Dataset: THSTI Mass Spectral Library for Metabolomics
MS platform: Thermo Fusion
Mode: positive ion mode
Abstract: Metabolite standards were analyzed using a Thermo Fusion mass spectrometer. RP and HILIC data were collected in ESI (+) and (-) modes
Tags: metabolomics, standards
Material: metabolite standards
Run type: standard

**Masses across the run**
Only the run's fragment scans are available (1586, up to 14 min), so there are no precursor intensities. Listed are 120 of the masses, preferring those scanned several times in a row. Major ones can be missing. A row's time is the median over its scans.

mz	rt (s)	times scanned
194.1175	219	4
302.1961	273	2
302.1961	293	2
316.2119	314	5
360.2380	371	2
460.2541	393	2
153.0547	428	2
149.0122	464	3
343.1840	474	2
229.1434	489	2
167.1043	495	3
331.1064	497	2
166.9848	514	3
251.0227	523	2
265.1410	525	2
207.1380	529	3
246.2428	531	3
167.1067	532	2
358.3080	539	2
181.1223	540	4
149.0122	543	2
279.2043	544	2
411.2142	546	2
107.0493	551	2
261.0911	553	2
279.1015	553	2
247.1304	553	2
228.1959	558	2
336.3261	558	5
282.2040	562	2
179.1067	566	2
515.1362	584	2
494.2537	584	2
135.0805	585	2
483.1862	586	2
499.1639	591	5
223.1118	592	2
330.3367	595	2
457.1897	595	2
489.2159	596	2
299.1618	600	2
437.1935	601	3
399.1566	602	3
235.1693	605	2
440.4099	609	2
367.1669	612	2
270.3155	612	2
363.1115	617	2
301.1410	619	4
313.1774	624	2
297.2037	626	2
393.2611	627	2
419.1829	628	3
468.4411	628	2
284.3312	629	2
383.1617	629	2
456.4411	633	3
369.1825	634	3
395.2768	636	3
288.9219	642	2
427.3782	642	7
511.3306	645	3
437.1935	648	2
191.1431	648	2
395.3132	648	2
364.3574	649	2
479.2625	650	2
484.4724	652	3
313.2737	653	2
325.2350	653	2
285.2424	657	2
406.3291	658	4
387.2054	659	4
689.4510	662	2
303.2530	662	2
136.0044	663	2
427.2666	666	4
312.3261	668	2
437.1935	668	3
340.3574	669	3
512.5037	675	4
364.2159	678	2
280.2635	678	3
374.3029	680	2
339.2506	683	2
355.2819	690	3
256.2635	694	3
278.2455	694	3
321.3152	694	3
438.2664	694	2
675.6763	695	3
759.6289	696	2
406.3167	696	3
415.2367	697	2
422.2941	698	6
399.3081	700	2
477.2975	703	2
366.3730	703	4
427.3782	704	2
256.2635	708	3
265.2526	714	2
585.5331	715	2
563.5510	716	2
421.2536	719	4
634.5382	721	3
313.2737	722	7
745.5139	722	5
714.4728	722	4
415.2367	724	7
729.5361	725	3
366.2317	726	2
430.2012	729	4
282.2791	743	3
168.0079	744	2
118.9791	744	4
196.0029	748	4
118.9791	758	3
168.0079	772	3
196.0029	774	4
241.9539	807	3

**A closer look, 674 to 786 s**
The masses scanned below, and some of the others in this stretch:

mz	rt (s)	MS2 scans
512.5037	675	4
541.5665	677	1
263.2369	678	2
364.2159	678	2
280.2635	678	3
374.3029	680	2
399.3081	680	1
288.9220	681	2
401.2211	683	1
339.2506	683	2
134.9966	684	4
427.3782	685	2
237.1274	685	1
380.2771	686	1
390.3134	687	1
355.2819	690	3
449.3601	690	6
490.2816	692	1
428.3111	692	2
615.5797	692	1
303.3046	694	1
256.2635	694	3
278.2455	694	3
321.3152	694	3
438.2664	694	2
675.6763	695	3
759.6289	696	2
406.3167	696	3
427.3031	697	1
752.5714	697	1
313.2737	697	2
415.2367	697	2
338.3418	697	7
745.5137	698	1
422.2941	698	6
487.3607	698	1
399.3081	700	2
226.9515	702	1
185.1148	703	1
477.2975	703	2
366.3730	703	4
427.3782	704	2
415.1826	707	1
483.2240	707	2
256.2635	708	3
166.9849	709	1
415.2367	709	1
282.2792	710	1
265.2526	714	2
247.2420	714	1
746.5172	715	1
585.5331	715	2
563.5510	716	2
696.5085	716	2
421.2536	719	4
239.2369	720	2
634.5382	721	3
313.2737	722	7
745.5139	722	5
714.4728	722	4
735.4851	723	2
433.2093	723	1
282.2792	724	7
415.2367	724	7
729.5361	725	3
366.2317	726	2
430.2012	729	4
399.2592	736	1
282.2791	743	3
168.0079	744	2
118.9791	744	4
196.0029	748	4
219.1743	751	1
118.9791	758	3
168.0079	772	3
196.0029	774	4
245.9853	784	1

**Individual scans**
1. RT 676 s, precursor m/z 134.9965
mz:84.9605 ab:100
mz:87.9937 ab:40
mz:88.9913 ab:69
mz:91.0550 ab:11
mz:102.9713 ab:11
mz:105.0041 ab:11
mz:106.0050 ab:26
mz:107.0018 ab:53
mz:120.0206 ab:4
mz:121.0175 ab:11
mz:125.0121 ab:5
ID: Probably not a sample metabolite as such: calcium adduct ion, CaC2H7O4+.

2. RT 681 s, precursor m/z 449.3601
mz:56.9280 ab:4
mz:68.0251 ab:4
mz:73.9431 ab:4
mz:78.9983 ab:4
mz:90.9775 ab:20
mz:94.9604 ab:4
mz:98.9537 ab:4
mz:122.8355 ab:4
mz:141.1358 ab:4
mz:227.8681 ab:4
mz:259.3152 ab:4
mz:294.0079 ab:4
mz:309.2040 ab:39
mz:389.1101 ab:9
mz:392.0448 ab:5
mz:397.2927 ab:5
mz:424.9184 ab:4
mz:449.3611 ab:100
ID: Ion formula C26H50NaO4+; adduct and structure open. A better scan would help confirm this.

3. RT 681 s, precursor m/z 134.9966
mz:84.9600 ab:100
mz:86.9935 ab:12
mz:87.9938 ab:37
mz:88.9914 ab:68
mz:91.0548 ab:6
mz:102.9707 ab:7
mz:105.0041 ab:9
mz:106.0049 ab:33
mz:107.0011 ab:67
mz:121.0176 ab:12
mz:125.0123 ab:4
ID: Probably not a sample metabolite as such: calcium adduct ion, CaC2H7O4+.

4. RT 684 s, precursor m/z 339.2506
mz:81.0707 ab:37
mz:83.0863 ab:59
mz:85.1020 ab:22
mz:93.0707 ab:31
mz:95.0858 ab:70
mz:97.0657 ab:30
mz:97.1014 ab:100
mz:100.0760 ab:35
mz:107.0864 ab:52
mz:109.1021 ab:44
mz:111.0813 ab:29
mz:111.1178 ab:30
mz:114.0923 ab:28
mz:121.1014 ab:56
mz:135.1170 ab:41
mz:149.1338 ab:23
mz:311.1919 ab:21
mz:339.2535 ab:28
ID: Small ions: 135.1170 C10H15+, 121.1014 C9H13+, 100.0760 C5H10NO+, 97.1014 C7H13+, 95.0858 C7H11+, 83.0863 C6H11+.

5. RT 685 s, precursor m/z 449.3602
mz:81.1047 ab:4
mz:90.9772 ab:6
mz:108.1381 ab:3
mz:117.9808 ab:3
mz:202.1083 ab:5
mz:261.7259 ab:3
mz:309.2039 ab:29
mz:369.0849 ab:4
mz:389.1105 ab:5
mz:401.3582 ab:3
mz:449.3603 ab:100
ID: Ion formula C26H50NaO4+; adduct and structure open. A better scan would help confirm this.

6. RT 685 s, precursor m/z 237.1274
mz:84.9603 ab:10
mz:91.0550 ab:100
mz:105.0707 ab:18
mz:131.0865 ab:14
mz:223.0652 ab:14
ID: Ion formula C17H17O+; adduct and structure open.
Peak formulas, by exact mass:
  91.0550: C7H7+ (C10H10O lost)
  105.0707: C8H9+ (C9H8O lost)
  131.0865: C10H11+ (C7H6O lost)

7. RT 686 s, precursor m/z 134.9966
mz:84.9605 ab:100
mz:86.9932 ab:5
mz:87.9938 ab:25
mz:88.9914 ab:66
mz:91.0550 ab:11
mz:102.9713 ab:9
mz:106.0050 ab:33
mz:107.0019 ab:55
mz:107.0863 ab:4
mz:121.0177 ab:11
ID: Probably not a sample metabolite as such: calcium adduct ion, CaC2H7O4+.

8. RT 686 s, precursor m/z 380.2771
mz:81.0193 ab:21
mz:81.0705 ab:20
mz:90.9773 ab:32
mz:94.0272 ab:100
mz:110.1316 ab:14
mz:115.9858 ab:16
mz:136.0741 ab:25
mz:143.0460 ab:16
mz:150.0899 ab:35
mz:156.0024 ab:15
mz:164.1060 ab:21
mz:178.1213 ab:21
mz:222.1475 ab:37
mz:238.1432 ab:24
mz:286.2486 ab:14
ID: Small ions: 143.0460 C5H7N2O3+, 81.0705 C6H9+.

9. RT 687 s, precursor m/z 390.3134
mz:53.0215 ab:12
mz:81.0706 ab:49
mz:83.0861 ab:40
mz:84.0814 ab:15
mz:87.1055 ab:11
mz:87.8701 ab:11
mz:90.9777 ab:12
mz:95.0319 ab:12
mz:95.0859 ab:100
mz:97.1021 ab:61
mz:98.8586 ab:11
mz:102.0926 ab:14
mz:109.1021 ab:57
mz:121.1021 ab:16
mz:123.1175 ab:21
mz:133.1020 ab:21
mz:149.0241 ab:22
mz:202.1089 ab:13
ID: Small ions: 133.1020 C10H13+, 123.1175 C9H15+, 95.0859 C7H11+, 84.0814 C5H10N+, 83.0861 C6H11+, 81.0706 C6H9+.

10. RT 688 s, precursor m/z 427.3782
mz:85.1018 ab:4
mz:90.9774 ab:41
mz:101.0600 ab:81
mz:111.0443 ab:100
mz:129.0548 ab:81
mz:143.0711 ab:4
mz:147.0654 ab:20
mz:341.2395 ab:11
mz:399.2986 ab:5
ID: C26H51O4+; most likely C26H50O4 as [M+H]+. No structure assigned.
Peak formulas, by exact mass:
  85.1018: C6H13+
  101.0600: C5H9O2+
  111.0443: C6H7O2+
  129.0548: C6H9O3+
  143.0711: C7H11O3+
  147.0654: C6H11O4+
Ranked candidates for C26H50O4 [M+H]+:
  bis(8-methylnonyl) hexanedioate, CC(C)CCCCCCCOC(=O)CCCCC(=O)OCCCCCCCC(C)C: 21%
  didecyl hexanedioate, CCCCCCCCCCOC(=O)CCCCC(=O)OCCCCCCCCCC: 8%
  bis(5-methyl-2-propan-2-ylhexyl) hexanedioate, CC(C)CCC(COC(=O)CCCCC(=O)OCC(CCC(C)C)C(C)C)C(C)C: 3%
  other: 68%

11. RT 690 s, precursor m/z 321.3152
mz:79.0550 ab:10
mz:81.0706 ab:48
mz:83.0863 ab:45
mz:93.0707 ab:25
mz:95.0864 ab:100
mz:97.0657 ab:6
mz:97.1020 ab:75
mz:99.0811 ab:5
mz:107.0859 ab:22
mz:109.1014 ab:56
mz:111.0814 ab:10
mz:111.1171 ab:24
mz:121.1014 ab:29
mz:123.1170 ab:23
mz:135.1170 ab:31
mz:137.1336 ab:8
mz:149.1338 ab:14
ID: Ion formula C22H41O+; adduct and structure open. Possibly formed in the source.
Peak formulas, by exact mass:
  79.0550: C6H7+
  81.0706: C6H9+
  83.0863: C6H11+
  93.0707: C7H9+
  95.0864: C7H11+
  97.0657: C6H9O+
  97.1020: C7H13+
  99.0811: C6H11O+
  107.0859: C8H11+
  109.1014: C8H13+
  111.0814: C7H11O+
  111.1171: C8H15+
  121.1014: C9H13+
  123.1170: C9H15+ (C13H26O lost)
  135.1170: C10H15+ (C12H26O lost)
  137.1336: C10H17+ (C12H24O lost)

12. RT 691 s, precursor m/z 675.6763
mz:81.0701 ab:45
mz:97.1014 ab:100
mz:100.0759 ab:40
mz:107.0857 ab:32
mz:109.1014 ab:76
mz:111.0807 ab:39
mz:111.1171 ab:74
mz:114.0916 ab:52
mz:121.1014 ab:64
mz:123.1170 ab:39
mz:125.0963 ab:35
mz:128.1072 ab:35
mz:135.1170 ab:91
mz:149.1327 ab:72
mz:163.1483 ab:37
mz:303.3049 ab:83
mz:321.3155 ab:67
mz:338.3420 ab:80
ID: Ion formula C44H87N2O2+; adduct and structure open.
Peak formulas, by exact mass:
  81.0701: C6H9+
  97.1014: C7H13+
  100.0759: C5H10NO+
  107.0857: C8H11+
  109.1014: C8H13+
  111.0807: C7H11O+
  111.1171: C8H15+
  114.0916: C6H12NO+
  121.1014: C9H13+
  123.1170: C9H15+
  125.0963: C8H13O+
  128.1072: C7H14NO+
  135.1170: C10H15+
  149.1327: C11H17+
  163.1483: C12H19+
  303.3049: C22H39+
  321.3155: C22H41O+
  338.3420: C22H44NO+

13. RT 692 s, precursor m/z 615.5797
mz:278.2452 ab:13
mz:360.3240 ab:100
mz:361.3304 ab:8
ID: Ion formula probably C38H76N2NaO2+. This ion alone may not settle the call.
Peak formulas, by exact mass:
  278.2452: C16H33NNaO+
  360.3240: C22H43NNaO+

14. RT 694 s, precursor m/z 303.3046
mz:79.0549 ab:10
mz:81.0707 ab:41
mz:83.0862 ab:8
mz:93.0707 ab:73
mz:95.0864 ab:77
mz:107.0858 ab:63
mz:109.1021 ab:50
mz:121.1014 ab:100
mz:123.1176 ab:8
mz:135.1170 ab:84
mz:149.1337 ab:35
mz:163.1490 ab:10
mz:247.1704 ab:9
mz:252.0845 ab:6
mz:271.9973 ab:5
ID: Ion formula C22H39+; adduct and structure open.
Peak formulas, by exact mass:
  79.0549: C6H7+
  81.0707: C6H9+
  83.0862: C6H11+
  93.0707: C7H9+
  95.0864: C7H11+
  107.0858: C8H11+ (C14H28 lost)
  109.1021: C8H13+ (C14H26 lost)
  121.1014: C9H13+ (C13H26 lost)
  123.1176: C9H15+ (C13H24 lost)
  135.1170: C10H15+ (C12H24 lost)
  149.1337: C11H17+ (C11H22 lost)
  163.1490: C12H19+ (C10H20 lost)
Ranked candidates for C22H40O [M+H-H2O]+:
  2-ethyl-3-[(2Z,5Z)-octadeca-2,5-dienyl]oxirane, CCCCCCCCCCCCC=CCC=CCC1OC1CC: 5%
  CCC=CCC=CCC=CC(O)CCCCCCCCCCC (in silico): 3%
  2-dodecyl-3-[(2Z,5Z)-octa-2,5-dienyl]oxirane, CCC=CCC=CCC1OC1CCCCCCCCCCCC: 3%
  other: 89%

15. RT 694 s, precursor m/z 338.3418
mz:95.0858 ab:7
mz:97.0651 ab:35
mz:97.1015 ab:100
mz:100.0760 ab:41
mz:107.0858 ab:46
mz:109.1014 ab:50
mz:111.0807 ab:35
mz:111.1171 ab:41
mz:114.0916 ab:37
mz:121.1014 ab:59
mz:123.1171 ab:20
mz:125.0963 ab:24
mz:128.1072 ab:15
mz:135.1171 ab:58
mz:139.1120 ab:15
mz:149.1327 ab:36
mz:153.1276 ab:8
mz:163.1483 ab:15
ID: Ion formula C22H44NO+; adduct and structure open. Possibly formed in the source.
Peak formulas, by exact mass:
  95.0858: C7H11+
  97.0651: C6H9O+
  97.1015: C7H13+
  100.0760: C5H10NO+
  107.0858: C8H11+
  109.1014: C8H13+
  111.0807: C7H11O+
  111.1171: C8H15+
  114.0916: C6H12NO+
  121.1014: C9H13+
  123.1171: C9H15+
  125.0963: C8H13O+
  128.1072: C7H14NO+
  135.1171: C10H15+
  139.1120: C9H15O+ (C13H29N lost)
  149.1327: C11H17+
  153.1276: C10H17O+ (C12H27N lost)
  163.1483: C12H19+

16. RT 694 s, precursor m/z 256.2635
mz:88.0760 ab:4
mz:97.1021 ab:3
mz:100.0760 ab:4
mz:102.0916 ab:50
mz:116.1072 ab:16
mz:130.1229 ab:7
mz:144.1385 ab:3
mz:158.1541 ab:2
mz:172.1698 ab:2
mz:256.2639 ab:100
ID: Ion formula C16H34NO+; adduct and structure open. Class: Fatty Acyls.
Peak formulas, by exact mass:
  88.0760: C4H10NO+ (C12H24 lost)
  97.1021: C7H13+ (C9H21NO lost)
  100.0760: C5H10NO+ (C11H24 lost)
  102.0916: C5H12NO+ (C11H22 lost)
  116.1072: C6H14NO+ (C10H20 lost)
  130.1229: C7H16NO+ (C9H18 lost)
  144.1385: C8H18NO+ (C8H16 lost)
  158.1541: C9H20NO+ (C7H14 lost)
  172.1698: C10H22NO+ (C6H12 lost)
  256.2639: C16H34NO+ precursor

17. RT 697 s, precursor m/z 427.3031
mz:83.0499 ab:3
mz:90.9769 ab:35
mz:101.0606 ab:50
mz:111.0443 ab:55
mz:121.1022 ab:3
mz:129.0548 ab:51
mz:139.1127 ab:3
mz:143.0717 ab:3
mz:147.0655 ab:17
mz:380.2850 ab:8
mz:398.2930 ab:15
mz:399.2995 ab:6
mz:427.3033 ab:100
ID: Small ions: 147.0655 C6H11O4+, 129.0548 C6H9O3+, 111.0443 C6H7O2+, 83.0499 C5H7O+.

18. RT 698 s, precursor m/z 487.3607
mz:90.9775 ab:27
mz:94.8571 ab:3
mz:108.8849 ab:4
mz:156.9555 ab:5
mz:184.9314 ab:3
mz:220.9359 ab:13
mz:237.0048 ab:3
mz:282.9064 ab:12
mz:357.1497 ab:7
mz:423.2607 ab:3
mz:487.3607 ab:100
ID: Ion formula probably C25H52NaO7+. This ion alone may not settle the call.

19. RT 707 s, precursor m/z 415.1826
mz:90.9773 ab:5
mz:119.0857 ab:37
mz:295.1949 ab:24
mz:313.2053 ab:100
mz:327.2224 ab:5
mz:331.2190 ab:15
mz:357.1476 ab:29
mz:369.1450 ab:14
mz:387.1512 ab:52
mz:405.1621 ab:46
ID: Precursor loses C2H4 to 387.1512. Small ions: 119.0857 C9H11+.

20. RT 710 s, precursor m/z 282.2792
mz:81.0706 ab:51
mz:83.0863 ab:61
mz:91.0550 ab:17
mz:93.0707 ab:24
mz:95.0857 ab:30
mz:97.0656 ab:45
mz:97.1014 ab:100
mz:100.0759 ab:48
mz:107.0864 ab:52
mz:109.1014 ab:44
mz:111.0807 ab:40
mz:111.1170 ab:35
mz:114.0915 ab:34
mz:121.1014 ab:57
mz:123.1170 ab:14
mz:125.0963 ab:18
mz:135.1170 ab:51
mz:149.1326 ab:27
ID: Tentatively the lipid FA 18:1 amide (C18H35NO, [M+H]+).
Peak formulas, by exact mass:
  81.0706: C6H9+
  83.0863: C6H11+ (C12H25NO lost)
  91.0550: C7H7+
  93.0707: C7H9+
  95.0857: C7H11+ (C11H25NO lost)
  97.0656: C6H9O+ (C12H27N lost)
  97.1014: C7H13+ (C11H23NO lost)
  100.0759: C5H10NO+ (C13H26 lost)
  107.0864: C8H11+
  109.1014: C8H13+ (C10H23NO lost)
  111.0807: C7H11O+ (C11H25N lost)
  111.1170: C8H15+ (C10H21NO lost)
  114.0915: C6H12NO+ (C12H24 lost)
  121.1014: C9H13+
  123.1170: C9H15+ (C9H21NO lost)
  125.0963: C8H13O+ (C10H23N lost)
  135.1170: C10H15+
  149.1326: C11H17+

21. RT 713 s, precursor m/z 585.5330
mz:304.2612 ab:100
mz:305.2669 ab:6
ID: Ion formula probably C36H70N2NaO2+.
Peak formulas, by exact mass:
  304.2612: C18H35NNaO+

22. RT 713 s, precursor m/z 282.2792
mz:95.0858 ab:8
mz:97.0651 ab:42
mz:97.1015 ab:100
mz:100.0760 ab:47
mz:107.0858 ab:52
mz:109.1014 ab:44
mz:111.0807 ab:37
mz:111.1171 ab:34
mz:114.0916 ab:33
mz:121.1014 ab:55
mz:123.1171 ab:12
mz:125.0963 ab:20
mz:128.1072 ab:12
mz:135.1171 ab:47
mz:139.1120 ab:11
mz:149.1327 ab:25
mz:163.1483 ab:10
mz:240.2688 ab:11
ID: Ion formula C18H36NO+; adduct and structure open. Class: Fatty Acyls. Possibly formed in the source.
Peak formulas, by exact mass:
  95.0858: C7H11+ (C11H25NO lost)
  97.0651: C6H9O+ (C12H27N lost)
  97.1015: C7H13+ (C11H23NO lost)
  100.0760: C5H10NO+ (C13H26 lost)
  107.0858: C8H11+
  109.1014: C8H13+ (C10H23NO lost)
  111.0807: C7H11O+ (C11H25N lost)
  111.1171: C8H15+ (C10H21NO lost)
  114.0916: C6H12NO+ (C12H24 lost)
  121.1014: C9H13+
  123.1171: C9H15+ (C9H21NO lost)
  125.0963: C8H13O+ (C10H23N lost)
  128.1072: C7H14NO+ (C11H22 lost)
  135.1171: C10H15+
  139.1120: C9H15O+ (C9H21N lost)
  149.1327: C11H17+
  240.2688: C16H34N+ (C2H2O lost)

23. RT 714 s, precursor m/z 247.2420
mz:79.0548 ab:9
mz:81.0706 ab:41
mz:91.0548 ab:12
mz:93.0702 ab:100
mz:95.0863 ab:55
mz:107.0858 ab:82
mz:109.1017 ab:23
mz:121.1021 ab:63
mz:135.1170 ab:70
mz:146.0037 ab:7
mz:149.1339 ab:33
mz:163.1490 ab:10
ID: Ion formula C18H31+; adduct and structure open.
Peak formulas, by exact mass:
  79.0548: C6H7+ (C12H24 lost)
  81.0706: C6H9+ (C12H22 lost)
  91.0548: C7H7+ (C11H24 lost)
  93.0702: C7H9+ (C11H22 lost)
  95.0863: C7H11+ (C11H20 lost)
  107.0858: C8H11+ (C10H20 lost)
  109.1017: C8H13+ (C10H18 lost)
  121.1021: C9H13+ (C9H18 lost)
  135.1170: C10H15+ (C8H16 lost)
  163.1490: C12H19+ (C6H12 lost)

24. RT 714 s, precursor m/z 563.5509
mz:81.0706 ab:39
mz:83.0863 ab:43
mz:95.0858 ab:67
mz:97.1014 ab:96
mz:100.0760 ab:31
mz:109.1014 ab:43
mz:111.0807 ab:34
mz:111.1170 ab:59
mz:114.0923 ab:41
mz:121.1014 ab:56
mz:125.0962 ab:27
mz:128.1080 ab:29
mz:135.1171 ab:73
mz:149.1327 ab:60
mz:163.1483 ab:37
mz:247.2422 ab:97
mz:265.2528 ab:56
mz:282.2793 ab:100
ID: Ion formula C36H71N2O2+; adduct and structure open.
Peak formulas, by exact mass:
  81.0706: C6H9+
  83.0863: C6H11+
  95.0858: C7H11+
  97.1014: C7H13+
  100.0760: C5H10NO+
  109.1014: C8H13+
  111.0807: C7H11O+
  111.1170: C8H15+
  114.0923: C6H12NO+
  121.1014: C9H13+
  125.0962: C8H13O+
  128.1080: C7H14NO+
  135.1171: C10H15+
  149.1327: C11H17+
  163.1483: C12H19+
  247.2422: C18H31+
  265.2528: C18H33O+
  282.2793: C18H36NO+

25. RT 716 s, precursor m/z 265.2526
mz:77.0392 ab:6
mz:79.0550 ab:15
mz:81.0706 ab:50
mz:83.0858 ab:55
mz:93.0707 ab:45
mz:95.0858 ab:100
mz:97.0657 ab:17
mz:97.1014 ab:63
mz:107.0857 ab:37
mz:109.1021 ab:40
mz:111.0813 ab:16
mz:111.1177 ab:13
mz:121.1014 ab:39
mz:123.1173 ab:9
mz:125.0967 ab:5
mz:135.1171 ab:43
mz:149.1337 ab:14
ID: Appears at about the same time as scan 20, and together they fit one molecule, C18H35NO, as [M+H]+ there and [M+H-NH3]+ here. That would make the ion C18H33O+.
Peak formulas, by exact mass:
  77.0392: C6H5+
  79.0550: C6H7+ (C12H26O lost)
  81.0706: C6H9+ (C12H24O lost)
  83.0858: C6H11+ (C12H22O lost)
  93.0707: C7H9+ (C11H24O lost)
  95.0858: C7H11+ (C11H22O lost)
  97.0657: C6H9O+ (C12H24 lost)
  97.1014: C7H13+ (C11H20O lost)
  107.0857: C8H11+ (C10H22O lost)
  109.1021: C8H13+ (C10H20O lost)
  111.0813: C7H11O+ (C11H22 lost)
  111.1177: C8H15+ (C10H18O lost)
  121.1014: C9H13+ (C9H20O lost)
  123.1173: C9H15+ (C9H18O lost)
  125.0967: C8H13O+ (C10H20 lost)
  135.1171: C10H15+ (C8H18O lost)
  149.1337: C11H17+ (C7H16O lost)

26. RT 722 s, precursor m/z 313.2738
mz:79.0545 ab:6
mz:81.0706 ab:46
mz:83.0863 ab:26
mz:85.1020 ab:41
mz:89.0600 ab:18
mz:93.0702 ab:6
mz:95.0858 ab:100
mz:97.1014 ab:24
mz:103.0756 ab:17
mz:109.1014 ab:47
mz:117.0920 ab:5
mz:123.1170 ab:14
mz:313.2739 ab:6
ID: Likely the lipid MG 16:0 (C19H38O4, [M+H-H2O]+).
Peak formulas, by exact mass:
  79.0545: C6H7+
  81.0706: C6H9+
  83.0863: C6H11+
  85.1020: C6H13+
  93.0702: C7H9+
  95.0858: C7H11+
  97.1014: C7H13+
  103.0756: C5H11O2+
  109.1014: C8H13+
  117.0920: C6H13O2+ (C13H24O lost)
  123.1170: C9H15+ (C10H22O3 lost)
  313.2739: C19H37O3+ precursor

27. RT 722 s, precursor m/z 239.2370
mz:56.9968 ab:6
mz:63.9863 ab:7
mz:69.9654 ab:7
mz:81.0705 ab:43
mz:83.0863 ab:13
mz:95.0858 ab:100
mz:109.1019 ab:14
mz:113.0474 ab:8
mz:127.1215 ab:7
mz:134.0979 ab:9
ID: Ion formula C16H31O+; adduct and structure open.
Peak formulas, by exact mass:
  81.0705: C6H9+ (C10H22O lost)
  83.0863: C6H11+ (C10H20O lost)
  95.0858: C7H11+ (C9H20O lost)
  109.1019: C8H13+ (C8H18O lost)

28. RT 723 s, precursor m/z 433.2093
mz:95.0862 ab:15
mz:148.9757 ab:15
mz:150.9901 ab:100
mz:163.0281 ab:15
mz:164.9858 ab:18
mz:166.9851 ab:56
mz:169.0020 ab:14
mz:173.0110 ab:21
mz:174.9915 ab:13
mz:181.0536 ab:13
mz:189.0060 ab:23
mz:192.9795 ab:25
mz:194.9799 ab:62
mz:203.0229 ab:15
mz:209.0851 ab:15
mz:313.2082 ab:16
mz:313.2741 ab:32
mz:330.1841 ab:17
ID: Small ions: 95.0862 C7H11+.

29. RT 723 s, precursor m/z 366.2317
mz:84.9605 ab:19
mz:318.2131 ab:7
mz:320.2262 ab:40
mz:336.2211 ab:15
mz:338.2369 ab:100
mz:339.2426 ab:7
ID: Ranked ion formulas (unconfirmed): C17H36NO5S+, score 0.17. Precursor loses CO to 338.2369, CH2O to 336.2211, CH2O2 to 320.2262.

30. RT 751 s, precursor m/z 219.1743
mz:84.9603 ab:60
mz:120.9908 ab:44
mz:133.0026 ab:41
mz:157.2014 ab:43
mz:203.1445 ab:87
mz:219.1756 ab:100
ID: Ion formula probably C15H23O+. A better scan would help confirm this.

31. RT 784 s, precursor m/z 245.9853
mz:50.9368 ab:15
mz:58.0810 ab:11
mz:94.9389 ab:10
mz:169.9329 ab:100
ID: Likely inorganic or metal-containing ion.

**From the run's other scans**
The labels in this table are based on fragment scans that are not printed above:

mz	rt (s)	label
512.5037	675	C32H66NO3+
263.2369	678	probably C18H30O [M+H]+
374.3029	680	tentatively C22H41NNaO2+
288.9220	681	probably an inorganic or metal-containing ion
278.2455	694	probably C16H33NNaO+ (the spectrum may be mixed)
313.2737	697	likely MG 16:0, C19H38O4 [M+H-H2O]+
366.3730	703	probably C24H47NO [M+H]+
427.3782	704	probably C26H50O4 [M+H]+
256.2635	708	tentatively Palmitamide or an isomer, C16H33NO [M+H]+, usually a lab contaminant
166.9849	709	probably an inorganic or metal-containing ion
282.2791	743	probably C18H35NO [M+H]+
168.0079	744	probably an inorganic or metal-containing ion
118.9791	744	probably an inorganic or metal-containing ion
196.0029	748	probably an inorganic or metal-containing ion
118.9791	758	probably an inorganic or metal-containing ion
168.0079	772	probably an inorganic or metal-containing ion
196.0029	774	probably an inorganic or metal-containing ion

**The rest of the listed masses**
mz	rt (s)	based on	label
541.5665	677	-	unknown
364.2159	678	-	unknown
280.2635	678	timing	probably [M+NH4]+ of the molecule that gives 263.2369 (C18H30O)
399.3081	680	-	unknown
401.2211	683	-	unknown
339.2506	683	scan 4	unknown
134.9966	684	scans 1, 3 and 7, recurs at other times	probably a calcium adduct ion (perhaps background, or a peak's tail)
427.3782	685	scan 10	probably C26H50O4 [M+H]+
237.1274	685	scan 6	C17H17O+
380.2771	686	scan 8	unknown
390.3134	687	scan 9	unknown
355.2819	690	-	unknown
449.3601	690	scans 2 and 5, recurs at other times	probably C26H50NaO4+ (perhaps background, or a peak's tail)
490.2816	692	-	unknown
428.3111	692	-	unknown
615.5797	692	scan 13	tentatively C38H76N2NaO2+
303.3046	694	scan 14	C22H39+
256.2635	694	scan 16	C16H34NO+
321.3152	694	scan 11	C22H41O+
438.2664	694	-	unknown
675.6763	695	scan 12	C44H87N2O2+
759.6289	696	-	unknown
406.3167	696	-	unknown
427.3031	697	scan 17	unknown
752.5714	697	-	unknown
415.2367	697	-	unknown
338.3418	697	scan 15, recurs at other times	C22H44NO+ (perhaps background, or a peak's tail)
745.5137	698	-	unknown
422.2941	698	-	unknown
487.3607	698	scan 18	tentatively C25H52NaO7+
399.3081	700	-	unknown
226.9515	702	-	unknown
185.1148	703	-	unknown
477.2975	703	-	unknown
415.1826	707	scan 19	unknown
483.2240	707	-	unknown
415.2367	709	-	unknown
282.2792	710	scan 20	tentatively FA 18:1 amide, C18H35NO [M+H]+, usually a lab contaminant
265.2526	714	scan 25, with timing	probably [M+H-NH3]+ of the molecule that gives 282.2792 (tentatively FA 18:1 amide), usually a lab contaminant
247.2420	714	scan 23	C18H31+
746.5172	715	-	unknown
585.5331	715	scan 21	tentatively C36H70N2NaO2+
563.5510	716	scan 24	C36H71N2O2+
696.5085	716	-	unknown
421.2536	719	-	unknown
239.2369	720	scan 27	C16H31O+
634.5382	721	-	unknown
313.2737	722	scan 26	likely MG 16:0, C19H38O4 [M+H-H2O]+
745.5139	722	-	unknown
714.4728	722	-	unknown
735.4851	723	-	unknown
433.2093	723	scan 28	unknown
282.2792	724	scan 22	C18H36NO+
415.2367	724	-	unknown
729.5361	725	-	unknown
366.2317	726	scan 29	unknown
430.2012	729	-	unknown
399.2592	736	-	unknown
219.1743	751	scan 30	tentatively C15H23O+
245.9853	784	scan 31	probably an inorganic or metal-containing ion

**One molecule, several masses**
- At 678 s, 2 masses probably come from one molecule, C18H30O: 263.2369 [M+H]+ and 280.2635 [M+NH4]+.
- At 710 s, 2 masses probably come from one molecule, tentatively FA 18:1 amide (C18H35NO), usually a lab contaminant: 282.2792 [M+H]+ and 265.2526 [M+H-NH3]+.